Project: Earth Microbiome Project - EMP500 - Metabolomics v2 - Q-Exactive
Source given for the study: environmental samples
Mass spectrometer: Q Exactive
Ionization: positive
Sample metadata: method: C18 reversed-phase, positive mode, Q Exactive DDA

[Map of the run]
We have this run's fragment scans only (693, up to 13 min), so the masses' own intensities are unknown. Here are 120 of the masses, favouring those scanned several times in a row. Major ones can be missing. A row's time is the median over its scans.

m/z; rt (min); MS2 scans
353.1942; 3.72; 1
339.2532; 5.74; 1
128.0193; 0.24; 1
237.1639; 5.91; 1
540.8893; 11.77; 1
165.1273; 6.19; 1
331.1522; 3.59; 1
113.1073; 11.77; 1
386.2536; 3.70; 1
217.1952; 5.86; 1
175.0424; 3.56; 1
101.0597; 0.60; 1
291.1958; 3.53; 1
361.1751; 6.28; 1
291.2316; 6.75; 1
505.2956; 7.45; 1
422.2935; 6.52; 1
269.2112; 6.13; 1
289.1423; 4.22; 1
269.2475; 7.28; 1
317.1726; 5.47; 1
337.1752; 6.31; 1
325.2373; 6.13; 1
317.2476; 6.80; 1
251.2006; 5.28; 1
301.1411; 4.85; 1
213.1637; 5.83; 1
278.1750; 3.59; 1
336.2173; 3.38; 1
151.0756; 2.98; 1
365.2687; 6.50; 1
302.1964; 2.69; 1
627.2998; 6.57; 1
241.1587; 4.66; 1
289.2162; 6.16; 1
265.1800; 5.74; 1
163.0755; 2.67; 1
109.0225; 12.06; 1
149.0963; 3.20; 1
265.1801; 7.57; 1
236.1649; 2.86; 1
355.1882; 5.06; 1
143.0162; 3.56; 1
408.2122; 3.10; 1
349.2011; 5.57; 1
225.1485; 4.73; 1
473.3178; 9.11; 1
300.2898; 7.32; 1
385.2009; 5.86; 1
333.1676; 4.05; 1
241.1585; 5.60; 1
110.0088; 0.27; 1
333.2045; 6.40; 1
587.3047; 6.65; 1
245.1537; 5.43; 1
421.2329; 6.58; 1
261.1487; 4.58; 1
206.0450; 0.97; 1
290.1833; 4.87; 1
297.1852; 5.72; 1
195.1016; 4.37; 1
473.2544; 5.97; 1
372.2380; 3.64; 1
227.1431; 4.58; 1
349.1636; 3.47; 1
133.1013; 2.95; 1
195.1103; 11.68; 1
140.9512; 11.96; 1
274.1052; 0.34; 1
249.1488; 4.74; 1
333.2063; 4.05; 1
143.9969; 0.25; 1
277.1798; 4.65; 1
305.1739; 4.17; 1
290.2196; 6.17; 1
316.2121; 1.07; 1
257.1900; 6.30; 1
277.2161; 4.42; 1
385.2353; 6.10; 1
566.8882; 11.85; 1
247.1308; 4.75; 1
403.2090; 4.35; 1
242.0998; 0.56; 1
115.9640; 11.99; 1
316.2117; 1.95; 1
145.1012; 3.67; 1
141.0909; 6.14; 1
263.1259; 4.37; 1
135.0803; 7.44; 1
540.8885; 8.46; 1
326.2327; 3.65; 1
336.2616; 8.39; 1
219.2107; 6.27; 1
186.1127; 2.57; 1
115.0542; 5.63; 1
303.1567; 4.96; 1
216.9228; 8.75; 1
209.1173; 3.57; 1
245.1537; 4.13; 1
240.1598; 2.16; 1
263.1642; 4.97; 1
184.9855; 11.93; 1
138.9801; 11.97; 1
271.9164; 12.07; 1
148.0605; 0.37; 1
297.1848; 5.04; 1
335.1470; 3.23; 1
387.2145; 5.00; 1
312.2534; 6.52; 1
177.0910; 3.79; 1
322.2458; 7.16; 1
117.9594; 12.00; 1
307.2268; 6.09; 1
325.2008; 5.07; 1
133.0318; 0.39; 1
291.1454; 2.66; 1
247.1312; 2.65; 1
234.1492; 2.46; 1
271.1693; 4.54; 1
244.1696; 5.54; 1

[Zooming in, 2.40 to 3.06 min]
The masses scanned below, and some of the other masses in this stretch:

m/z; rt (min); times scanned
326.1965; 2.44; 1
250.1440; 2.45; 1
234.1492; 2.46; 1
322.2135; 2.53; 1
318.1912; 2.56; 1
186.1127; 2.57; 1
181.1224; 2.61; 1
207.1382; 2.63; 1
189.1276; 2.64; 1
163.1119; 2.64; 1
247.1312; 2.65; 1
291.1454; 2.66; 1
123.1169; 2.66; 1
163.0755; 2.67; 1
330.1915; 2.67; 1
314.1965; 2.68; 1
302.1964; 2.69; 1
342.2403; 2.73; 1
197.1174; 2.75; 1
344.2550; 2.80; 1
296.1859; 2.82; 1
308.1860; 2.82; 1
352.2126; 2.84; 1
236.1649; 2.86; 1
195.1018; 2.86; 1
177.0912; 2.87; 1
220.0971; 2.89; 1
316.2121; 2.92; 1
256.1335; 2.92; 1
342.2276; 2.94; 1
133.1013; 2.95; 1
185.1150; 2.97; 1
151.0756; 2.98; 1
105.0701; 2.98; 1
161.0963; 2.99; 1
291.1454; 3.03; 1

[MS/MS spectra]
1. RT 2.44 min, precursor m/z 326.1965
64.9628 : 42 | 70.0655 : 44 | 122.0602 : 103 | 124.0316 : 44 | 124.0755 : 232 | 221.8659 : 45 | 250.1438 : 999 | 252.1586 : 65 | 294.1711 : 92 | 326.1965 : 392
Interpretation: Ranked ion formulas (unconfirmed): C17H28NO5+, score 0.73. If C17H28NO5+: assigned ions: 252.1586 C14H22NO3+, 250.1438 C14H20NO3+, 124.0755 C7H10NO+, 122.0602 C7H8NO+, 70.0655 C4H8N+.

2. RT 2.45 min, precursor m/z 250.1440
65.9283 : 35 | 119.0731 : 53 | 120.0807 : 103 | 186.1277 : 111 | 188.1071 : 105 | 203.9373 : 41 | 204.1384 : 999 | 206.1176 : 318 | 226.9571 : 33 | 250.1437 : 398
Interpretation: The ion is C14H20NO3+. Class: Carboxylic acids and derivatives.
Peaks:
250.1437: precursor
206.1176: C12H16NO2+ (loss of C2H4O)
204.1384: C13H18NO+ (loss of CH2O2)
188.1071: C12H14NO+ (loss of C2H6O2)
186.1277: C13H16N+ (loss of CH2O2 + H2O)
120.0807: C8H10N+

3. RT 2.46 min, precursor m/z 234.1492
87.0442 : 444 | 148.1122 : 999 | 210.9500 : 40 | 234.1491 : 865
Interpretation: The ion is C14H20NO2+.
Peaks:
234.1491: precursor
148.1122: C10H14N+ (loss of C4H6O2)
87.0442: C4H7O2+

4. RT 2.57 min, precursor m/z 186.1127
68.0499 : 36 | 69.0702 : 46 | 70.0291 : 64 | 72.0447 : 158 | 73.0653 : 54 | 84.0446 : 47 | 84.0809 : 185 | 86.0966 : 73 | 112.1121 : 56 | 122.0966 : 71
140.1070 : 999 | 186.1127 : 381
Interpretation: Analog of 2-methyl-2-(piperidin-1-yl)propanoic acid (CC(C)(C(=O)O)N1CCCCC1); mass difference +13.9793, +O -H2. Formula C9H15NO3, [M+H]+. Likely change: CH2 oxidized to a carbonyl. Treat the relationship as a lead only.
Peaks:
186.1127: precursor
140.1070: C8H14NO+ (loss of CH2O2)
86.0966: C5H12N+
84.0809: C5H10N+
84.0446: C4H6NO+
72.0447: C3H6NO+
70.0291: C3H4NO+
69.0702: C5H9+

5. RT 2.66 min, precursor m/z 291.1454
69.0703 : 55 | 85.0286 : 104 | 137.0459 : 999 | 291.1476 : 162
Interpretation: Tentative composition C13H24NO4S+. The selected precursor is its M+1 isotope peak.

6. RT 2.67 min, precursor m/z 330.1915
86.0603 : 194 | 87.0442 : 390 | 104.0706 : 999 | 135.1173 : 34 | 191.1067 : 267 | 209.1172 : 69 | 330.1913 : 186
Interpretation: Tentative composition C16H28NO6+.
Peaks:
330.1913: precursor
209.1172: C12H17O3+
104.0706: C4H10NO2+
87.0442: C4H7O2+
86.0603: C4H8NO+

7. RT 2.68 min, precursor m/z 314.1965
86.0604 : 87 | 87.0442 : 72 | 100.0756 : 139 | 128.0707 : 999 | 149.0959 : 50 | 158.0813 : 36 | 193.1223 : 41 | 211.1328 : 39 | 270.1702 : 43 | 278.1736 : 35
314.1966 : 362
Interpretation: Tentative composition C16H28NO5+.
Peaks:
314.1966: precursor
270.1702: C14H24NO4+ (loss of C2H4O)
193.1223: C12H17O2+
149.0959: C10H13O+
128.0707: C6H10NO2+
100.0756: C5H10NO+
87.0442: C4H7O2+
86.0604: C4H8NO+

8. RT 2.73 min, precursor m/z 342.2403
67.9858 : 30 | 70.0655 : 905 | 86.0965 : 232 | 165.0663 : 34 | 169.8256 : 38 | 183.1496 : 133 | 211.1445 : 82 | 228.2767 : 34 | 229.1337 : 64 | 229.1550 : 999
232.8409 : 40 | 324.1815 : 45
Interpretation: Neutral formula C17H31N3O4 ([M+H]+); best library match diprotin A, SMILES CCC(C)C(N)C(=O)N1CCCC1C(=O)NC(C(=O)O)C(C)CC. Regioisomers cannot be ruled out by MS2. Class: Organic acids and derivatives / Carboxylic acids and derivatives.
Peaks:
229.1550: C11H21N2O3+
211.1445: C11H19N2O2+
183.1496: C10H19N2O+
86.0965: C5H12N+
70.0655: C4H8N+

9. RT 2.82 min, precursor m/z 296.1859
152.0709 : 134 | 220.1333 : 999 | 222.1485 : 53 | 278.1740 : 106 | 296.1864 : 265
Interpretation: Ion C16H26NO4+, likely [M+H]+ of C16H25NO4; structure open.
Peaks:
296.1864: precursor
222.1485: C13H20NO2+ (loss of C3H6O2)
220.1333: C13H18NO2+ (loss of C3H8O2)
152.0709: C8H10NO2+

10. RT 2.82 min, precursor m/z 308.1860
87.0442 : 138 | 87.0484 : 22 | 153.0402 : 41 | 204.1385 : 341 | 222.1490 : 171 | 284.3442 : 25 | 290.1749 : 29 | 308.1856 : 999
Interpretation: The ion is C17H26NO4+.
Peaks:
308.1856: precursor
290.1749: C17H24NO3+ (loss of H2O)
222.1490: C13H20NO2+ (loss of C4H6O2)
204.1385: C13H18NO+
87.0442: C4H7O2+

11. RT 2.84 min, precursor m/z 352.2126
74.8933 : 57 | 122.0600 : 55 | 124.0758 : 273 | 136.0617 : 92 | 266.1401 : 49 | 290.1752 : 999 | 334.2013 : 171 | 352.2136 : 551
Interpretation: Tentative composition C19H30NO5+.
Chance of each structure for C19H29NO5 [M+H]+:
dipivefrin, CNCC(O)c1ccc(OC(=O)C(C)(C)C)c(OC(=O)C(C)(C)C)c1 (10%)
none of these (90%)
Peaks:
352.2136: precursor
334.2013: C19H28NO4+ (loss of H2O)
290.1752: C17H24NO3+ (loss of C2H6O2)
124.0758: C7H10NO+
122.0600: C7H8NO+

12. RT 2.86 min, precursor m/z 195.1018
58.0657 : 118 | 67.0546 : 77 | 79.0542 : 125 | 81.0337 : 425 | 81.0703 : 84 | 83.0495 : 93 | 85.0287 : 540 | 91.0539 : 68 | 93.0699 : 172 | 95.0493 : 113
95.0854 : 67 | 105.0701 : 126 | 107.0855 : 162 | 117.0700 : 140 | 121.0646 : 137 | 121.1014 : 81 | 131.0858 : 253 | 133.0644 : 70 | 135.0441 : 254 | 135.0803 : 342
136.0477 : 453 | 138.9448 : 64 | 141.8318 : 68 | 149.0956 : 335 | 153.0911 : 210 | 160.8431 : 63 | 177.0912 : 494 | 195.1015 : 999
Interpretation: The ion is C11H15O3+.
Peaks:
195.1015: precursor
177.0912: C11H13O2+ (loss of H2O)
153.0911: C9H13O2+ (loss of C2H2O)
149.0956: C10H13O+ (loss of CH2O2)
135.0803: C9H11O+ (loss of C2H4O2)
135.0441: C8H7O2+ (loss of C3H8O)
133.0644: C9H9O+ (loss of C2H6O2)
121.0646: C8H9O+ (loss of C3H6O2)
117.0700: C9H9+ (loss of C2H6O3)
107.0855: C8H11+ (loss of C3H4O3)
105.0701: C8H9+ (loss of C3H6O3)
95.0854: C7H11+
95.0493: C6H7O+
93.0699: C7H9+
91.0539: C7H7+
85.0287: C4H5O2+
83.0495: C5H7O+
81.0703: C6H9+
81.0337: C5H5O+
79.0542: C6H7+
67.0546: C5H7+

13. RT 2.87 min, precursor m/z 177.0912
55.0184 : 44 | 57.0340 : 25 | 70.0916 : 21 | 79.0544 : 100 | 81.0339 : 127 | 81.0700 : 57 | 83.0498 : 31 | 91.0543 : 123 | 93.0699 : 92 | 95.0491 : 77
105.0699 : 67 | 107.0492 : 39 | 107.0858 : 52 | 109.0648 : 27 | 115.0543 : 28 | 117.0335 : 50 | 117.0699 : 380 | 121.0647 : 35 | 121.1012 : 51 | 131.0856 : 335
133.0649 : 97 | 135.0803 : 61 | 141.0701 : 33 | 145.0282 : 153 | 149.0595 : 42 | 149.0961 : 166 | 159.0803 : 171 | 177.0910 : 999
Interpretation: The ion is C11H13O2+.
Peaks:
177.0910: precursor
159.0803: C11H11O+ (loss of H2O)
149.0961: C10H13O+ (loss of CO)
149.0595: C9H9O2+ (loss of C2H4)
141.0701: C11H9+ (loss of 2 H2O)
135.0803: C9H11O+ (loss of C2H2O)
133.0649: C9H9O+ (loss of C2H4O)
121.0647: C8H9O+ (loss of C3H4O)
117.0699: C9H9+ (loss of C2H4O2)
117.0335: C8H5O+ (loss of C3H8O)
115.0543: C9H7+ (loss of C2H6O2)
109.0648: C7H9O+ (loss of C4H4O)
107.0858: C8H11+ (loss of C3H2O2)
107.0492: C7H7O+ (loss of C4H6O)
105.0699: C8H9+ (loss of C3H4O2)
95.0491: C6H7O+ (loss of C5H6O)
93.0699: C7H9+ (loss of C4H4O2)
91.0543: C7H7+ (loss of C4H6O2)
83.0498: C5H7O+ (loss of C6H6O)
81.0700: C6H9+ (loss of C5H4O2)
81.0339: C5H5O+ (loss of C6H8O)
79.0544: C6H7+ (loss of C5H6O2)
57.0340: C3H5O+
55.0184: C3H3O+

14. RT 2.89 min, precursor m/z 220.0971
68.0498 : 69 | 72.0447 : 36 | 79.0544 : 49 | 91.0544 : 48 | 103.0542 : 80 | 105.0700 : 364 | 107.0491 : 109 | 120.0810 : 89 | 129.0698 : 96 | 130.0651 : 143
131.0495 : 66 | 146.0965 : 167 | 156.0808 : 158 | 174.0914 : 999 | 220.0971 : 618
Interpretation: The ion is C12H14NO3+. Class: Carboxylic acids and derivatives.
Peaks:
220.0971: precursor
174.0914: C11H12NO+ (loss of CH2O2)
156.0808: C11H10N+ (loss of CH2O2 + H2O)
146.0965: C10H12N+ (loss of C2H2O3)
131.0495: C9H7O+ (loss of C3H7NO2)
130.0651: C9H8N+ (loss of C3H6O3)
129.0698: C10H9+ (loss of C2H5NO3)
120.0810: C8H10N+
107.0491: C7H7O+
105.0700: C8H9+
103.0542: C8H7+
91.0544: C7H7+
79.0544: C6H7+
68.0498: C4H6N+

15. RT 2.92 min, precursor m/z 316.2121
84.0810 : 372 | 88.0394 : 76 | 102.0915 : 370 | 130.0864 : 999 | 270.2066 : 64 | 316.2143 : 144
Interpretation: Ion C16H30NO5+, likely [M+H]+ of C16H29NO5; structure open.
Peaks:
316.2143: precursor
270.2066: C15H28NO3+ (loss of CH2O2)
130.0864: C6H12NO2+
102.0915: C5H12NO+
88.0394: C3H6NO2+
84.0810: C5H10N+

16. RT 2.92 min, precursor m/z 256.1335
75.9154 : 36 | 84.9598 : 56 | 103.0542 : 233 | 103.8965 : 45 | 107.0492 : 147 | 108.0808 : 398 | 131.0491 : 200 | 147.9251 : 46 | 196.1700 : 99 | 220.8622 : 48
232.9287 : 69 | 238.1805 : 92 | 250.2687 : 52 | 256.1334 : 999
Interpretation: Ion C16H18NO2+, likely [M+H]+ of C16H17NO2; structure open.
Peaks:
256.1334: precursor
131.0491: C9H7O+
108.0808: C7H10N+
107.0492: C7H7O+
103.0542: C8H7+

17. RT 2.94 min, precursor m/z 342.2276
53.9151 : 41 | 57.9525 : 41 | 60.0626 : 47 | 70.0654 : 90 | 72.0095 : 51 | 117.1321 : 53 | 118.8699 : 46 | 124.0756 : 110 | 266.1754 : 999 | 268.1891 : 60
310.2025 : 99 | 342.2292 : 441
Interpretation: Tentative composition C18H32NO5+.
Chance of each structure for C18H31NO5 [M+H]+:
CNCCOC1OC2OC3(C)CCC4C(C)CCC(C1C)C24OO3 (15%)
COCCOC(=O)C1CCC(C(=O)OCCN2CCCCC2)CC1 (7%)
COCCOCCN(CCOCCOC)CCOc1ccccc1 (6%)
none of these (72%)
Peaks:
342.2292: precursor
266.1754: C15H24NO3+ (loss of C3H8O2)
124.0756: C7H10NO+
70.0654: C4H8N+

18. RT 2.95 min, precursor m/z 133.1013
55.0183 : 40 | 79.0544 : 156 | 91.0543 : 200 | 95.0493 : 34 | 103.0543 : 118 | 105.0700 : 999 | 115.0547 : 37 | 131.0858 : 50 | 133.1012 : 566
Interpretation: The ion is C10H13+.
Peaks:
105.0700: C8H9+ (loss of C2H4)
103.0543: C8H7+ (loss of C2H6)
91.0543: C7H7+ (loss of C3H6)
79.0544: C6H7+ (loss of C4H6)

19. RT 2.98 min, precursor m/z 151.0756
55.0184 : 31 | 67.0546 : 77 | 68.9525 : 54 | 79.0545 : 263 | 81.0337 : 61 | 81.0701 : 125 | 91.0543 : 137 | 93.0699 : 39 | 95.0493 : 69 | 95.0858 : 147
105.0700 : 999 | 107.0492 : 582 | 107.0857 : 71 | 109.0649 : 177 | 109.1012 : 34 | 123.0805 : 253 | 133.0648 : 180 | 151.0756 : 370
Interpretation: The ion is C9H11O2+.
Chance of each structure for C9H12O3 [M+H-H2O]+:
4-(cyclopenten-1-yl)-4-oxobutanoic acid, O=C(O)CCC(=O)C1=CCCC1 (12%)
3-(4-oxocyclohex-2-en-1-yl)propanoic acid, O=C(O)CCC1C=CC(=O)CC1 (8%)
none of these (80%)
Peaks:
151.0756: precursor
133.0648: C9H9O+ (loss of H2O)
123.0805: C8H11O+ (loss of CO)
109.0649: C7H9O+ (loss of C2H2O)
107.0857: C8H11+ (loss of CO2)
107.0492: C7H7O+ (loss of C2H4O)
105.0700: C8H9+ (loss of CH2O2)
95.0858: C7H11+ (loss of C2O2)
95.0493: C6H7O+ (loss of C3H4O)
91.0543: C7H7+ (loss of C2H4O2)
81.0701: C6H9+ (loss of C3H2O2)
81.0337: C5H5O+ (loss of C4H6O)
79.0545: C6H7+ (loss of C3H4O2)
67.0546: C5H7+ (loss of C4H4O2)

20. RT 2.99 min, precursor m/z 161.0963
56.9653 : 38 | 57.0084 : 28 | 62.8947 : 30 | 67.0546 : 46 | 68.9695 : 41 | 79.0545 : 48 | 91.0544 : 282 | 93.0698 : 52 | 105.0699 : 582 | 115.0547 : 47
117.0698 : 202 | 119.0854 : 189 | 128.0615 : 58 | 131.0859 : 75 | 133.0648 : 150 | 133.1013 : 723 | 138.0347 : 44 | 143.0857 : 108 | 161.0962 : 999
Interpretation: The ion is C11H13O+.
Peaks:
161.0962: precursor
143.0857: C11H11+ (loss of H2O)
133.0648: C9H9O+ (loss of C2H4)
119.0854: C9H11+ (loss of C2H2O)
117.0698: C9H9+ (loss of C2H4O)
115.0547: C9H7+ (loss of C2H6O)
105.0699: C8H9+ (loss of C3H4O)
93.0698: C7H9+ (loss of C4H4O)
91.0544: C7H7+ (loss of C4H6O)
79.0545: C6H7+ (loss of C5H6O)
67.0546: C5H7+ (loss of C6H6O)

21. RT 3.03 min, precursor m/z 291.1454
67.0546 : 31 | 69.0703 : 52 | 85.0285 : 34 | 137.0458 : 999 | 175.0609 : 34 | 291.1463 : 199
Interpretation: Tentative composition C13H24NO4S+. The selected precursor is its M+1 isotope peak.

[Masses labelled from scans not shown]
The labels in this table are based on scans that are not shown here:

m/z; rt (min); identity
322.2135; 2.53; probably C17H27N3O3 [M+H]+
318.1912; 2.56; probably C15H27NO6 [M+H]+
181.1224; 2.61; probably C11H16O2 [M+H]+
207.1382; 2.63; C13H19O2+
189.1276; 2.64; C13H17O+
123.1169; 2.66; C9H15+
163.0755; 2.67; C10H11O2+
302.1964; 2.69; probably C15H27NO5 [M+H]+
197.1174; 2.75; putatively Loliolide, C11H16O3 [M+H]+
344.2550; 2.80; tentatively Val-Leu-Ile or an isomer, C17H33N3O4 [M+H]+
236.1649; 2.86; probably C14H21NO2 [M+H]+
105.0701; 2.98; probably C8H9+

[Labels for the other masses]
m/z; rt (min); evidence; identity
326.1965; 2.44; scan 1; unknown
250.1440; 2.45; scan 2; C14H20NO3+
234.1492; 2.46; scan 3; C14H20NO2+
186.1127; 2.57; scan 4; probably C9H15NO3 [M+H]+
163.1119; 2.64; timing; probably [M+H-H2O]+ of the molecule that gives 181.1224 (C11H16O2)
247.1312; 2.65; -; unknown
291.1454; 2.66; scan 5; perhaps an isotope peak of C13H24NO4S+
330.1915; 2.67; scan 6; tentatively C16H28NO6+
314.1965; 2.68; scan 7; tentatively C16H28NO5+
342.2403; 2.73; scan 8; putatively diprotin A or an isomer, C17H31N3O4 [M+H]+
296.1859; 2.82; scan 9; probably C16H25NO4 [M+H]+
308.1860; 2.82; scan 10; C17H26NO4+
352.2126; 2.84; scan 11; tentatively C19H30NO5+
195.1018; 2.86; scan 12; C11H15O3+
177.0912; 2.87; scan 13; C11H13O2+
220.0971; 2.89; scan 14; C12H14NO3+
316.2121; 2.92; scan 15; probably C16H29NO5 [M+H]+
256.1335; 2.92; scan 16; probably C16H17NO2 [M+H]+
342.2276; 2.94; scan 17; tentatively C18H32NO5+
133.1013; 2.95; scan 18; C10H13+
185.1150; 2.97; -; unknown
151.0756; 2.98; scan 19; C9H11O2+
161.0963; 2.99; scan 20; C11H13O+
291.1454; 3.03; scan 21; perhaps an isotope peak of C13H24NO4S+

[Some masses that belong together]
- At 2.61 min, 2 masses probably come from one molecule, C11H16O2: 181.1224 [M+H]+ and 163.1119 [M+H-H2O]+.